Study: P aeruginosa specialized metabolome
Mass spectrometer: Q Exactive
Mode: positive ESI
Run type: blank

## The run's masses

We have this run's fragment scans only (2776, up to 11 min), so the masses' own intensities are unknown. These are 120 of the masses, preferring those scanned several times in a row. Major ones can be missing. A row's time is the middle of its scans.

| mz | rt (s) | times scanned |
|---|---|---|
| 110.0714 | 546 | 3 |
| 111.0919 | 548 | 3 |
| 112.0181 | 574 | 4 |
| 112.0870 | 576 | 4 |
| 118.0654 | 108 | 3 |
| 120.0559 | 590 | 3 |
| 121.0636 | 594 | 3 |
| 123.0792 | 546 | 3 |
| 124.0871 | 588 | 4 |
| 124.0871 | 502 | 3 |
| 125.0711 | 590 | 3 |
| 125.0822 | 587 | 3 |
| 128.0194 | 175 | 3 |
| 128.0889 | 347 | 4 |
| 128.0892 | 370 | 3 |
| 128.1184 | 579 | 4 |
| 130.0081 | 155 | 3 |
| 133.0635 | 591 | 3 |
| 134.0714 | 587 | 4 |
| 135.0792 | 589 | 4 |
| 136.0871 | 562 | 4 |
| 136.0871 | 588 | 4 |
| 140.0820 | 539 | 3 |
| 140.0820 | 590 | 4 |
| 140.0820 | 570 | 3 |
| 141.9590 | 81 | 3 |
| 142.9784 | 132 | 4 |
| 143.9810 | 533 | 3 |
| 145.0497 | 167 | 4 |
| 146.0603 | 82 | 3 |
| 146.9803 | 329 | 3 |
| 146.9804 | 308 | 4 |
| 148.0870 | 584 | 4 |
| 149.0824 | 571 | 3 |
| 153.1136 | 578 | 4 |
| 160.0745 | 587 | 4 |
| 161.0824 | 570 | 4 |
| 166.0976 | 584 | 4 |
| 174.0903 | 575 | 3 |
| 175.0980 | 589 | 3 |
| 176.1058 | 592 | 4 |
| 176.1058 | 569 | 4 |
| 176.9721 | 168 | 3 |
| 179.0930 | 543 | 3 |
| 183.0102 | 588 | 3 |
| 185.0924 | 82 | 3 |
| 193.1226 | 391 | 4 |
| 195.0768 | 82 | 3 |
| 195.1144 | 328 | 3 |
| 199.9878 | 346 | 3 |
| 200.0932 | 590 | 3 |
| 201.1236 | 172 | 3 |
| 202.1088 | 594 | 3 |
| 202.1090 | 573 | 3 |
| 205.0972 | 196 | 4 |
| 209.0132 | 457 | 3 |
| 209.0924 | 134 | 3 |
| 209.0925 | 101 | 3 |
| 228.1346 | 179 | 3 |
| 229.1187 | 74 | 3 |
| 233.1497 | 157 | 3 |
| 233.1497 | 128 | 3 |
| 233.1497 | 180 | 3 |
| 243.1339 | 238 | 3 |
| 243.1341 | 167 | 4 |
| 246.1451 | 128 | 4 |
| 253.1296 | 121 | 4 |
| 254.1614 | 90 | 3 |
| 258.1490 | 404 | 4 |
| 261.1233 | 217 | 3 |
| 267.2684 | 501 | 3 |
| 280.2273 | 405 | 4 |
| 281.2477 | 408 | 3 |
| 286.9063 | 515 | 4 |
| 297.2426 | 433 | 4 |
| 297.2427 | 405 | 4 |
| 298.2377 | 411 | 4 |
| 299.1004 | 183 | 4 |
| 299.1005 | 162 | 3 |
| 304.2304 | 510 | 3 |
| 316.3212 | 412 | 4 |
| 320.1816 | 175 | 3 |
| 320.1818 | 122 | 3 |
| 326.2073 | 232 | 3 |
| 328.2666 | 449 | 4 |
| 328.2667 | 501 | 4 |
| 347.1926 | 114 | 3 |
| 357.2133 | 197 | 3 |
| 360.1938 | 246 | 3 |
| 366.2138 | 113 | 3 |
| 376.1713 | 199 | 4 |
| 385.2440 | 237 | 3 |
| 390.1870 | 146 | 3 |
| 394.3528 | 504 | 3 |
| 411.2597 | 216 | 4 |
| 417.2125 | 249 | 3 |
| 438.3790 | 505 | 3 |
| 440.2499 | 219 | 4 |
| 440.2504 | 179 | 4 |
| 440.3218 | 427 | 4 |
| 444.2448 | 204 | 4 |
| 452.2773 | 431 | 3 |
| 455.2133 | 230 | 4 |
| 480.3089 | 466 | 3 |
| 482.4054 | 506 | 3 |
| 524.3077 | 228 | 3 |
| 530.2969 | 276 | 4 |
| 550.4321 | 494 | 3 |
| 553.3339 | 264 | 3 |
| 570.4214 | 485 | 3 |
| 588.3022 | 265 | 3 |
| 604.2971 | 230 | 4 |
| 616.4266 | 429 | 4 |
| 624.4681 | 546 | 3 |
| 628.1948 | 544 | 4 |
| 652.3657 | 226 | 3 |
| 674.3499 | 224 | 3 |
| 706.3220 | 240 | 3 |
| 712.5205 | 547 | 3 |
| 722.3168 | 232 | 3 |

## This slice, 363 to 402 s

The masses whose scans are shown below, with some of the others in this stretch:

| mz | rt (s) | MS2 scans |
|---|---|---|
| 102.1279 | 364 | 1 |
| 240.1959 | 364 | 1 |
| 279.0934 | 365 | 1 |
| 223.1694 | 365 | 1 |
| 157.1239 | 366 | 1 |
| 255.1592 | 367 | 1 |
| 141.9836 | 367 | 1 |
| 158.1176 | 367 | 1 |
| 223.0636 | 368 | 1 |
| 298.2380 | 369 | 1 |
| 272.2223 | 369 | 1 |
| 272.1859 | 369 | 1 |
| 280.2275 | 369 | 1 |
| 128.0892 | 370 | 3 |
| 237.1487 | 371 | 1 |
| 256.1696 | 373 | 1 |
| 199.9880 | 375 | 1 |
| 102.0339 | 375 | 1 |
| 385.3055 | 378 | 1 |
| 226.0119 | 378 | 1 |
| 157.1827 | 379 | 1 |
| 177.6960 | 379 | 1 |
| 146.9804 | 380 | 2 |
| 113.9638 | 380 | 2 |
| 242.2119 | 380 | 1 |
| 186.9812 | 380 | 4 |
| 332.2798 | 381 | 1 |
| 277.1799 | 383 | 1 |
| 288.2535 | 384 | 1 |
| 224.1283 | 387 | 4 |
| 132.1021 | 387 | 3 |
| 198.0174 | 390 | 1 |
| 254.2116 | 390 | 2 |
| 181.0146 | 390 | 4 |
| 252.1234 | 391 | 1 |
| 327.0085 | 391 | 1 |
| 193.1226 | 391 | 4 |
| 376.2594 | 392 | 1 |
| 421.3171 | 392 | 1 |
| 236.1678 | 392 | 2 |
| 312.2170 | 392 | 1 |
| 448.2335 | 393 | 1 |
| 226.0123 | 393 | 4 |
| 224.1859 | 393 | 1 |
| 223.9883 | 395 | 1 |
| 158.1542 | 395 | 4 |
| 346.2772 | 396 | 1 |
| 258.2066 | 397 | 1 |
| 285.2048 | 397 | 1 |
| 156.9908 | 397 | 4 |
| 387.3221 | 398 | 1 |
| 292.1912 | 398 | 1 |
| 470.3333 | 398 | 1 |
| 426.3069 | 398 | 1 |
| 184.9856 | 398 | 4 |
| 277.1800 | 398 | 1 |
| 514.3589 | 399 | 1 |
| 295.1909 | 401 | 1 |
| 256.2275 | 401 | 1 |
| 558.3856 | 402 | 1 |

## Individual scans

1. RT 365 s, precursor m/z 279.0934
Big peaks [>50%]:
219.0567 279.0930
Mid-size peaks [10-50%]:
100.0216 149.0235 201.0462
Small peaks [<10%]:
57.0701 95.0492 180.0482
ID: Composition C18H16OP+; not identified further. A better scan would help confirm this.

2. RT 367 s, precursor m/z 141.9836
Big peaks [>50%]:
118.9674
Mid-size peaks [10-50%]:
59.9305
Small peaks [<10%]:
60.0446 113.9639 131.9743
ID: Likely inorganic or metal-containing ion. (p = 0.80)

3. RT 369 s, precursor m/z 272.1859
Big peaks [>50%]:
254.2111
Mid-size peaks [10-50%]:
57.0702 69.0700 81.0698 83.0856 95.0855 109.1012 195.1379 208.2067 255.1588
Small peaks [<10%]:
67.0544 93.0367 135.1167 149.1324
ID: Composition C14H26NO4+; not identified further. This ion alone may not settle the call. (p = 0.91).
Peaks: 57.0702 = C4H9+ | 67.0544 = C5H7+ | 69.0700 = C5H9+ | 81.0698 = C6H9+ | 83.0856 = C6H11+ | 95.0855 = C7H11+ | 109.1012 = C8H13+ | 135.1167 = C10H15+ | 149.1324 = C11H17+ | 195.1379 = C12H19O2+ (loss of C2H7NO2) | 255.1588 = C14H23O4+ (loss of NH3)

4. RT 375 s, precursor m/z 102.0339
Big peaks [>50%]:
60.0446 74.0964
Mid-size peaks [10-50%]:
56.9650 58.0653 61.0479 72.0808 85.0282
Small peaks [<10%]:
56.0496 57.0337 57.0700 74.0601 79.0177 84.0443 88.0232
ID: No confident match or formula.

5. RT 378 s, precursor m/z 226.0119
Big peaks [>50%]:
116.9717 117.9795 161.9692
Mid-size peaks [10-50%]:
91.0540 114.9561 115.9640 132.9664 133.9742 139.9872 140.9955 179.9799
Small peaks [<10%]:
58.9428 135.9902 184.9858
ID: Likely inorganic or metal-containing ion. (p = 0.80)

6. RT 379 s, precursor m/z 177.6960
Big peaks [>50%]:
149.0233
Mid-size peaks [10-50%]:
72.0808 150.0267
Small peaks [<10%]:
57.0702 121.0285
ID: Unknown.

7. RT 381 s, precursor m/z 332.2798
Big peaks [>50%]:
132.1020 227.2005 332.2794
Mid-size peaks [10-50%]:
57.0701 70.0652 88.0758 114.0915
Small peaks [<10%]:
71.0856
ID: Tentatively 2-[bis(2-hydroxyethyl)amino]ethyl dodecanoate, CCCCCCCCCCCC(=O)OCCN(CCO)CCO or a related isomer (C18H37NO4, [M+H]+). (p = 0.67). Likely class: Fatty Acyls.
Peaks: 57.0701 = C4H9+ | 70.0652 = C4H8N+ | 71.0856 = C5H11+ | 88.0758 = C4H10NO+ | 114.0915 = C6H12NO+ | 132.1020 = C6H14NO2+ | 227.2005 = C14H27O2+ | 332.2794 = C18H38NO4+ precursor

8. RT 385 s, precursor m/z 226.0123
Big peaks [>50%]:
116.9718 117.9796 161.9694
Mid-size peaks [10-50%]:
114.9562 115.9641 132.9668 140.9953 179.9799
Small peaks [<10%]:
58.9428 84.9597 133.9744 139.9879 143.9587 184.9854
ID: Likely inorganic or metal-containing ion. (p = 0.80)

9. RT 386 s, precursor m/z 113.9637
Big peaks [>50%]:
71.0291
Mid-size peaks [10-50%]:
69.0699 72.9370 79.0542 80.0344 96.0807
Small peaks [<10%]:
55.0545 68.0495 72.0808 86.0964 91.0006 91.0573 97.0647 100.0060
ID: Unassigned.

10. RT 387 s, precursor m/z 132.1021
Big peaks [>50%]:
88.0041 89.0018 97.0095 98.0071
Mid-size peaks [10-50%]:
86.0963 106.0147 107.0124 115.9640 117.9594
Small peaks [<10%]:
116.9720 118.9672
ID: Composition C6H14NO2+; not identified further. Some main peaks are unassigned, so the spectrum may be mixed.

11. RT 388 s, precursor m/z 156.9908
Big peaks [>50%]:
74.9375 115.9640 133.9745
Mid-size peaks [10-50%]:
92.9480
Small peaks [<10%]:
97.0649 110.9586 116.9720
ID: Likely inorganic or metal-containing ion. (p = 0.80)

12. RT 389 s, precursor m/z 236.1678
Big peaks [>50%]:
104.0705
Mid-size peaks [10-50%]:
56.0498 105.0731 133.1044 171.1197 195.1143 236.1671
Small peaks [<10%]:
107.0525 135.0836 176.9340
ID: Ranked ion formulas (unconfirmed): C11H26NO2S+, score 0.80. If right, neutral C11H25NO2S, [M+H]+. Under C11H26NO2S+: assigned product ions: 171.1197 C10H19S+, 135.0836 C6H15OS+, 133.1044 C7H17S+, 107.0525 C4H11OS+, 104.0705 C4H10NO2+, 56.0498 C3H6N+.

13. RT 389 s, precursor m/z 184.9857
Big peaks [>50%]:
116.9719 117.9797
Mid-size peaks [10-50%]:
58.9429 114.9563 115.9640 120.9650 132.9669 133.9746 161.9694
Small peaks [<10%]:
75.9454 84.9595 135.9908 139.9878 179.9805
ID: Likely inorganic or metal-containing ion. (p = 0.80)

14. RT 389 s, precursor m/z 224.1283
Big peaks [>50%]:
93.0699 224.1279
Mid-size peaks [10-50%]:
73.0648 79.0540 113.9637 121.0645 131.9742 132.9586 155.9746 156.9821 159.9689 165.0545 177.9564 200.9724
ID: Composition C12H18NO3+; not identified further.

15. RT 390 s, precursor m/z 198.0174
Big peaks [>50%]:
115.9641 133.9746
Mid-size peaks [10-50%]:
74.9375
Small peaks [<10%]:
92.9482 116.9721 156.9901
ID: Likely inorganic or metal-containing ion. (p = 0.80)

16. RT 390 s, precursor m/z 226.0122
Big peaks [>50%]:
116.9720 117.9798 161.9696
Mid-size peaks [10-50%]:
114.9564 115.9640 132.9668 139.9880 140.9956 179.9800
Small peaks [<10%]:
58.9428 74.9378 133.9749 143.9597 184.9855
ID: Likely inorganic or metal-containing ion. (p = 0.80)

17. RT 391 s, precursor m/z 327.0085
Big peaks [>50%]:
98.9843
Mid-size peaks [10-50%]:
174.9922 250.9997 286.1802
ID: Tentative composition C9H19Cl3O4P+.

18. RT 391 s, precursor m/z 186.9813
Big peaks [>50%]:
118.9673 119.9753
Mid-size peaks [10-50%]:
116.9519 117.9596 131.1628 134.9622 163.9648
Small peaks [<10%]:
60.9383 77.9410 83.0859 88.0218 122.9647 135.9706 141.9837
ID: Likely inorganic or metal-containing ion. (p = 0.80)

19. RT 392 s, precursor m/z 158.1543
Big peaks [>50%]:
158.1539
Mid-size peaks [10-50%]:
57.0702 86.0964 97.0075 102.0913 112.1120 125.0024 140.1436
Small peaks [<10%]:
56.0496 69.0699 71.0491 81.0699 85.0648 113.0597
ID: Likely formula C9H19NO ([M+H]+, ion C9H20NO+). A better scan would help confirm this. (p = 0.75).
Peaks: 56.0496 = C3H6N+ | 57.0702 = C4H9+ | 69.0699 = C5H9+ (loss of C4H11NO) | 71.0491 = C4H7O+ (loss of C5H13N) | 81.0699 = C6H9+ | 85.0648 = C5H9O+ (loss of C4H11N) | 86.0964 = C5H12N+ (loss of C4H8O) | 102.0913 = C5H12NO+ (loss of C4H8) | 112.1120 = C7H14N+ (loss of C2H6O) | 140.1436 = C9H18N+ (loss of H2O) | 158.1539 = C9H20NO+ precursor

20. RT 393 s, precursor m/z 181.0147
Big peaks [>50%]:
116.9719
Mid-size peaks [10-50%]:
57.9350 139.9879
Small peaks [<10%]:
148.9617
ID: Likely inorganic or metal-containing ion. (p = 0.80)

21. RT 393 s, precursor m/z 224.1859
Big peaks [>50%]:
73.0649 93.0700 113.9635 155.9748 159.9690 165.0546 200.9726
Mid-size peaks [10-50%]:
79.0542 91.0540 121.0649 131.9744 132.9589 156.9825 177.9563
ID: Tentative composition C10H26NO4+.

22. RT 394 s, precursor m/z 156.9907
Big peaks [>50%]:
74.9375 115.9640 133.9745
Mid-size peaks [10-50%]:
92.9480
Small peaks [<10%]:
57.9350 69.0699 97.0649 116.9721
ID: Likely inorganic or metal-containing ion. (p = 0.80)

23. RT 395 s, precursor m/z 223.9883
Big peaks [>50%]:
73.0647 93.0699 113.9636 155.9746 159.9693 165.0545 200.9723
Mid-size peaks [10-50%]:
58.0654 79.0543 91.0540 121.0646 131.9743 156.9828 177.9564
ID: Likely inorganic or metal-containing ion. (p = 0.80)

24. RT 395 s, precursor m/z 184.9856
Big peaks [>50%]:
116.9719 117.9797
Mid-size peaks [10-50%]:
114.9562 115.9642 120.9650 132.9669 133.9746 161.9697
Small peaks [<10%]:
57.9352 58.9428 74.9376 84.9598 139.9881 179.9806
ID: Likely inorganic or metal-containing ion. (p = 0.80)

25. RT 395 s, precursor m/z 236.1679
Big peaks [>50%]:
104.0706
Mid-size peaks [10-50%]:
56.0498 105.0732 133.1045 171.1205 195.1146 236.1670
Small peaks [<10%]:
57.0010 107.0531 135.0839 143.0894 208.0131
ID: Ranked ion formulas (unconfirmed): C11H26NO2S+, score 0.73. If right, neutral C11H25NO2S, [M+H]+. Under C11H26NO2S+: peaks explained: 171.1205 C10H19S+, 143.0894 C8H15S+, 135.0839 C6H15OS+, 133.1045 C7H17S+, 107.0531 C4H11OS+, 104.0706 C4H10NO2+, 56.0498 C3H6N+.

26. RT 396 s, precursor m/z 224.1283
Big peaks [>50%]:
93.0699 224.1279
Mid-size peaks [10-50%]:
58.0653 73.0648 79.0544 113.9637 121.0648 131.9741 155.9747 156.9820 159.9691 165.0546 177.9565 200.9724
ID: Composition C12H18NO3+; not identified further.

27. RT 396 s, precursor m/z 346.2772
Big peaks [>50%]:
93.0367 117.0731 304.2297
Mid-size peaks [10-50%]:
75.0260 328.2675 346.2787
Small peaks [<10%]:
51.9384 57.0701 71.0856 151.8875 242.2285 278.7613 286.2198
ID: Mass differences fit H2O to 328.2675, C3H6 to 304.2297. Low-mass fragments fit 71.0856 C5H11+, 57.0701 C4H9+. Ranked ion formulas (unconfirmed): C19H40NO2S+, score 0.22.

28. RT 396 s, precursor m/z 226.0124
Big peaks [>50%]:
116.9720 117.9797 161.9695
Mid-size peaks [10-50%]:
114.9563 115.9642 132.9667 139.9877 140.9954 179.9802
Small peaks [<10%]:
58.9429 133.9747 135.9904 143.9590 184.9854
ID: Likely inorganic or metal-containing ion. (p = 0.80)

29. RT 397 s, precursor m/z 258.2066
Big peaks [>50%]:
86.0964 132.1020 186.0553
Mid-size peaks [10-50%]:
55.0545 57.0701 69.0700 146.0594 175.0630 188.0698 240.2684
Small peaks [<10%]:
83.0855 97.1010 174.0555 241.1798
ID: Tentatively Leu-C8:0, CCCCCCCC(=O)NC(CC(C)C)C(=O)O or a related isomer (C14H27NO3, [M+H]+). (p = 0.53). Likely class: Carboxylic acids and derivatives.
Peaks: 55.0545 = C4H7+ | 57.0701 = C4H9+ | 69.0700 = C5H9+ | 83.0855 = C6H11+ | 86.0964 = C5H12N+ | 97.1010 = C7H13+ | 132.1020 = C6H14NO2+ | 241.1798 = C14H25O3+ (loss of NH3)

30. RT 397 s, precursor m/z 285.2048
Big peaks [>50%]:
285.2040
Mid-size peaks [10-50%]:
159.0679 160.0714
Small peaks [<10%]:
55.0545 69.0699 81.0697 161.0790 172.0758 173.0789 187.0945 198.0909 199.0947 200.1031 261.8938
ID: Tentative composition C19H26NO+. What was isolated is the M+1 isotope of that ion.

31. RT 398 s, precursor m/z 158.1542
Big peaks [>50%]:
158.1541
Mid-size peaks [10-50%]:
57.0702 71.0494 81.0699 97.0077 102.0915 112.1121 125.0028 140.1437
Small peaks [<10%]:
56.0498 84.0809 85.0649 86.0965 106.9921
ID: Likely formula C9H19NO ([M+H]+, ion C9H20NO+). (p = 0.82).
Structure candidates for C9H19NO [M+H]+, most likely first: 1-aminonon-1-en-2-ol, CCCCCCCC(O)=CN 0.06 | 5-Nonanone, oxime, CCCCC(CCCC)=NO 0.04 | none of these 0.90
Peaks: 56.0498 = C3H6N+ | 57.0702 = C4H9+ | 71.0494 = C4H7O+ (loss of C5H13N) | 81.0699 = C6H9+ | 84.0809 = C5H10N+ (loss of C4H10O) | 85.0649 = C5H9O+ (loss of C4H11N) | 86.0965 = C5H12N+ (loss of C4H8O) | 102.0915 = C5H12NO+ (loss of C4H8) | 112.1121 = C7H14N+ (loss of C2H6O) | 140.1437 = C9H18N+ (loss of H2O) | 158.1541 = C9H20NO+ precursor

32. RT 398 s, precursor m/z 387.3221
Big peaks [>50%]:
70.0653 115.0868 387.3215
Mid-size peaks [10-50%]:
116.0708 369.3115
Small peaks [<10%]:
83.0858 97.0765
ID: Tentatively 3-hydroxyhexadecanoyl ornithine, CCCCCCCCCCCCCC(O)CC(=O)NC(CCCN)C(=O)O or a related isomer (C21H42N2O4, [M+H]+). (p = 0.55). Likely class: Carboxylic acids and derivatives.
Peaks: 70.0653 = C4H8N+ | 83.0858 = C6H11+ | 97.0765 = C5H9N2+ | 115.0868 = C5H11N2O+ | 116.0708 = C5H10NO2+ | 369.3115 = C21H41N2O3+ (loss of H2O) | 387.3215 = C21H43N2O4+ precursor

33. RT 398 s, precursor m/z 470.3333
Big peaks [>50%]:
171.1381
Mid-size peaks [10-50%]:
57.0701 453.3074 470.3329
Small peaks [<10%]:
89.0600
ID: [M+NH4]+ of C22H44O9, probably CCCCCCCC(=O)OCCOCCOCCOCCOCCOCCOCCO. (p = 0.71). Likely class: Fatty Acyls.
Structure candidates for C22H44O9 [M+NH4]+, most likely first: CCCCCCCC(=O)OCCOCCOCCOCCOCCOCCOCCO 0.71 | none of these 0.29
Peaks: 57.0701 = C4H9+ from *CCCC | 89.0600 = C4H9O2+ from *CCOCCO | 171.1381 = C10H19O2+ from *CCOC(=O)CCCCCCC | 470.3329 = C22H48NO9+ precursor

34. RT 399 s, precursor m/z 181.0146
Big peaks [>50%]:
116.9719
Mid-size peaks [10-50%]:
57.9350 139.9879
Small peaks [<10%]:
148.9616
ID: Likely inorganic or metal-containing ion. (p = 0.80)

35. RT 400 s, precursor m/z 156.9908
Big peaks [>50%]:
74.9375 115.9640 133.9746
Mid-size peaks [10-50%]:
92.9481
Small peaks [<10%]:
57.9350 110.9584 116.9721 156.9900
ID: Likely inorganic or metal-containing ion. (p = 0.80)

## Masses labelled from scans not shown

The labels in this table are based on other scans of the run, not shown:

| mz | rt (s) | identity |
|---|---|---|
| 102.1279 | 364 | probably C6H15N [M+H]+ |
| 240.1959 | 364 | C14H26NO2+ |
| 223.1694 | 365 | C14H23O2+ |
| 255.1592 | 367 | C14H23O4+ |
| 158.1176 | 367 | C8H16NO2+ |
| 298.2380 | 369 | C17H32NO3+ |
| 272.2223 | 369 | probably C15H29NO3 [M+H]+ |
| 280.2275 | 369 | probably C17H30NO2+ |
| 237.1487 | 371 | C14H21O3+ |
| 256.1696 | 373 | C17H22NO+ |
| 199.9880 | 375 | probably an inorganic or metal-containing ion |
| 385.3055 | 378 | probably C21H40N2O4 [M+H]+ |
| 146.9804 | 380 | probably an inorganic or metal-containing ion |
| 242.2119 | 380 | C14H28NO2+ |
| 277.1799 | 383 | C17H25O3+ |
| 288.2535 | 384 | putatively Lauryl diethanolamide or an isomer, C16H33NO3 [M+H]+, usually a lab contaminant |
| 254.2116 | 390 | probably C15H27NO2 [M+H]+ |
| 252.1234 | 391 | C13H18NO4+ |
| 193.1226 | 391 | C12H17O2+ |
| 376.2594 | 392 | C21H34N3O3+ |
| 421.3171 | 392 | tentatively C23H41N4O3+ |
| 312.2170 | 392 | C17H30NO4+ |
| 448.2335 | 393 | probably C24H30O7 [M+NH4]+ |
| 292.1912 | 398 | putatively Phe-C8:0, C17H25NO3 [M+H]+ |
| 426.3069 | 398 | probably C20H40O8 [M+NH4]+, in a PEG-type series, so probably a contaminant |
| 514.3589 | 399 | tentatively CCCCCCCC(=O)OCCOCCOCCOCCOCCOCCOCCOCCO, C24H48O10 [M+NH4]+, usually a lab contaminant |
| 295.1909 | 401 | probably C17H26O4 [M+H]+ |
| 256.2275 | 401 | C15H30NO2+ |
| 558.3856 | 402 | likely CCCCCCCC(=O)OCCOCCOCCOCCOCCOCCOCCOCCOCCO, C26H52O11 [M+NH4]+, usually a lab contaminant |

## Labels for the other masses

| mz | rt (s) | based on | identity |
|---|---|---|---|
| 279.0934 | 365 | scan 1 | probably C18H16OP+ |
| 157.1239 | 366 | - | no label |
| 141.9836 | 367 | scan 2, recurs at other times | probably an inorganic or metal-containing ion (perhaps background, or a peak's tail) |
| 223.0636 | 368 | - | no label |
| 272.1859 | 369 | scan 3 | probably C14H26NO4+ |
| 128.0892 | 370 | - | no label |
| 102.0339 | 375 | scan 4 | no label |
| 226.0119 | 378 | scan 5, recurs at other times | probably an inorganic or metal-containing ion (perhaps background, or a peak's tail) |
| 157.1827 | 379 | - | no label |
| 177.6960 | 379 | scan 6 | no label |
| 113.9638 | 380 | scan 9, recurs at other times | no label (perhaps background, or a peak's tail) |
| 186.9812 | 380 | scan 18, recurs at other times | probably an inorganic or metal-containing ion (perhaps background, or a peak's tail) |
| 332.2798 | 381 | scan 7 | tentatively 2-[bis(2-hydroxyethyl)amino]ethyl dodecanoate or an isomer, C18H37NO4 [M+H]+, usually a lab contaminant |
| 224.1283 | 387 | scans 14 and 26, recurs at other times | probably C12H18NO3+ (perhaps background, or a peak's tail) |
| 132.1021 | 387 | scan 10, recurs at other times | probably C6H14NO2+ (the spectrum may be mixed) (perhaps background, or a peak's tail) |
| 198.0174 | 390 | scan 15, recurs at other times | probably an inorganic or metal-containing ion (perhaps background, or a peak's tail) |
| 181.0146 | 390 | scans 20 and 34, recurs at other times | probably an inorganic or metal-containing ion (perhaps background, or a peak's tail) |
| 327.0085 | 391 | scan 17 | tentatively C9H19Cl3O4P+ |
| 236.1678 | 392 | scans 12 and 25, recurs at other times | no label (perhaps background, or a peak's tail) |
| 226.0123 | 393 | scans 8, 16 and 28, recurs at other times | probably an inorganic or metal-containing ion (perhaps background, or a peak's tail) |
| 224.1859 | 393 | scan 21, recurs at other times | tentatively C10H26NO4+ (perhaps background, or a peak's tail) |
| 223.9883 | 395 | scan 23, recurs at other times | probably an inorganic or metal-containing ion (perhaps background, or a peak's tail) |
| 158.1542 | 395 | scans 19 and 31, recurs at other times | probably C9H19NO [M+H]+ (perhaps background, or a peak's tail) |
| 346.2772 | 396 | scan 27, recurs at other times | no label (perhaps background, or a peak's tail) |
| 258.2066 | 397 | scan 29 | tentatively Leu-C8:0 or an isomer, C14H27NO3 [M+H]+ |
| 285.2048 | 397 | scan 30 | perhaps an isotope peak of C19H26NO+ |
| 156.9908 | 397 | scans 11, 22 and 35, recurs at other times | probably an inorganic or metal-containing ion (perhaps background, or a peak's tail) |
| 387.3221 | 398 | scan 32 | tentatively 3-hydroxyhexadecanoyl ornithine or an isomer, C21H42N2O4 [M+H]+ |
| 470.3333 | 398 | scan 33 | likely CCCCCCCC(=O)OCCOCCOCCOCCOCCOCCOCCO, C22H44O9 [M+NH4]+, usually a lab contaminant |
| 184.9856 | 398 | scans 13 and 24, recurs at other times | probably an inorganic or metal-containing ion (perhaps background, or a peak's tail) |
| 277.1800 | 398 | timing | probably [M+H-H2O]+ of the molecule that gives 295.1909 (C17H26O4) |

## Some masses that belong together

- At 401 s, 2 masses probably come from one molecule, C17H26O4: 295.1909 [M+H]+ and 277.1800 [M+H-H2O]+.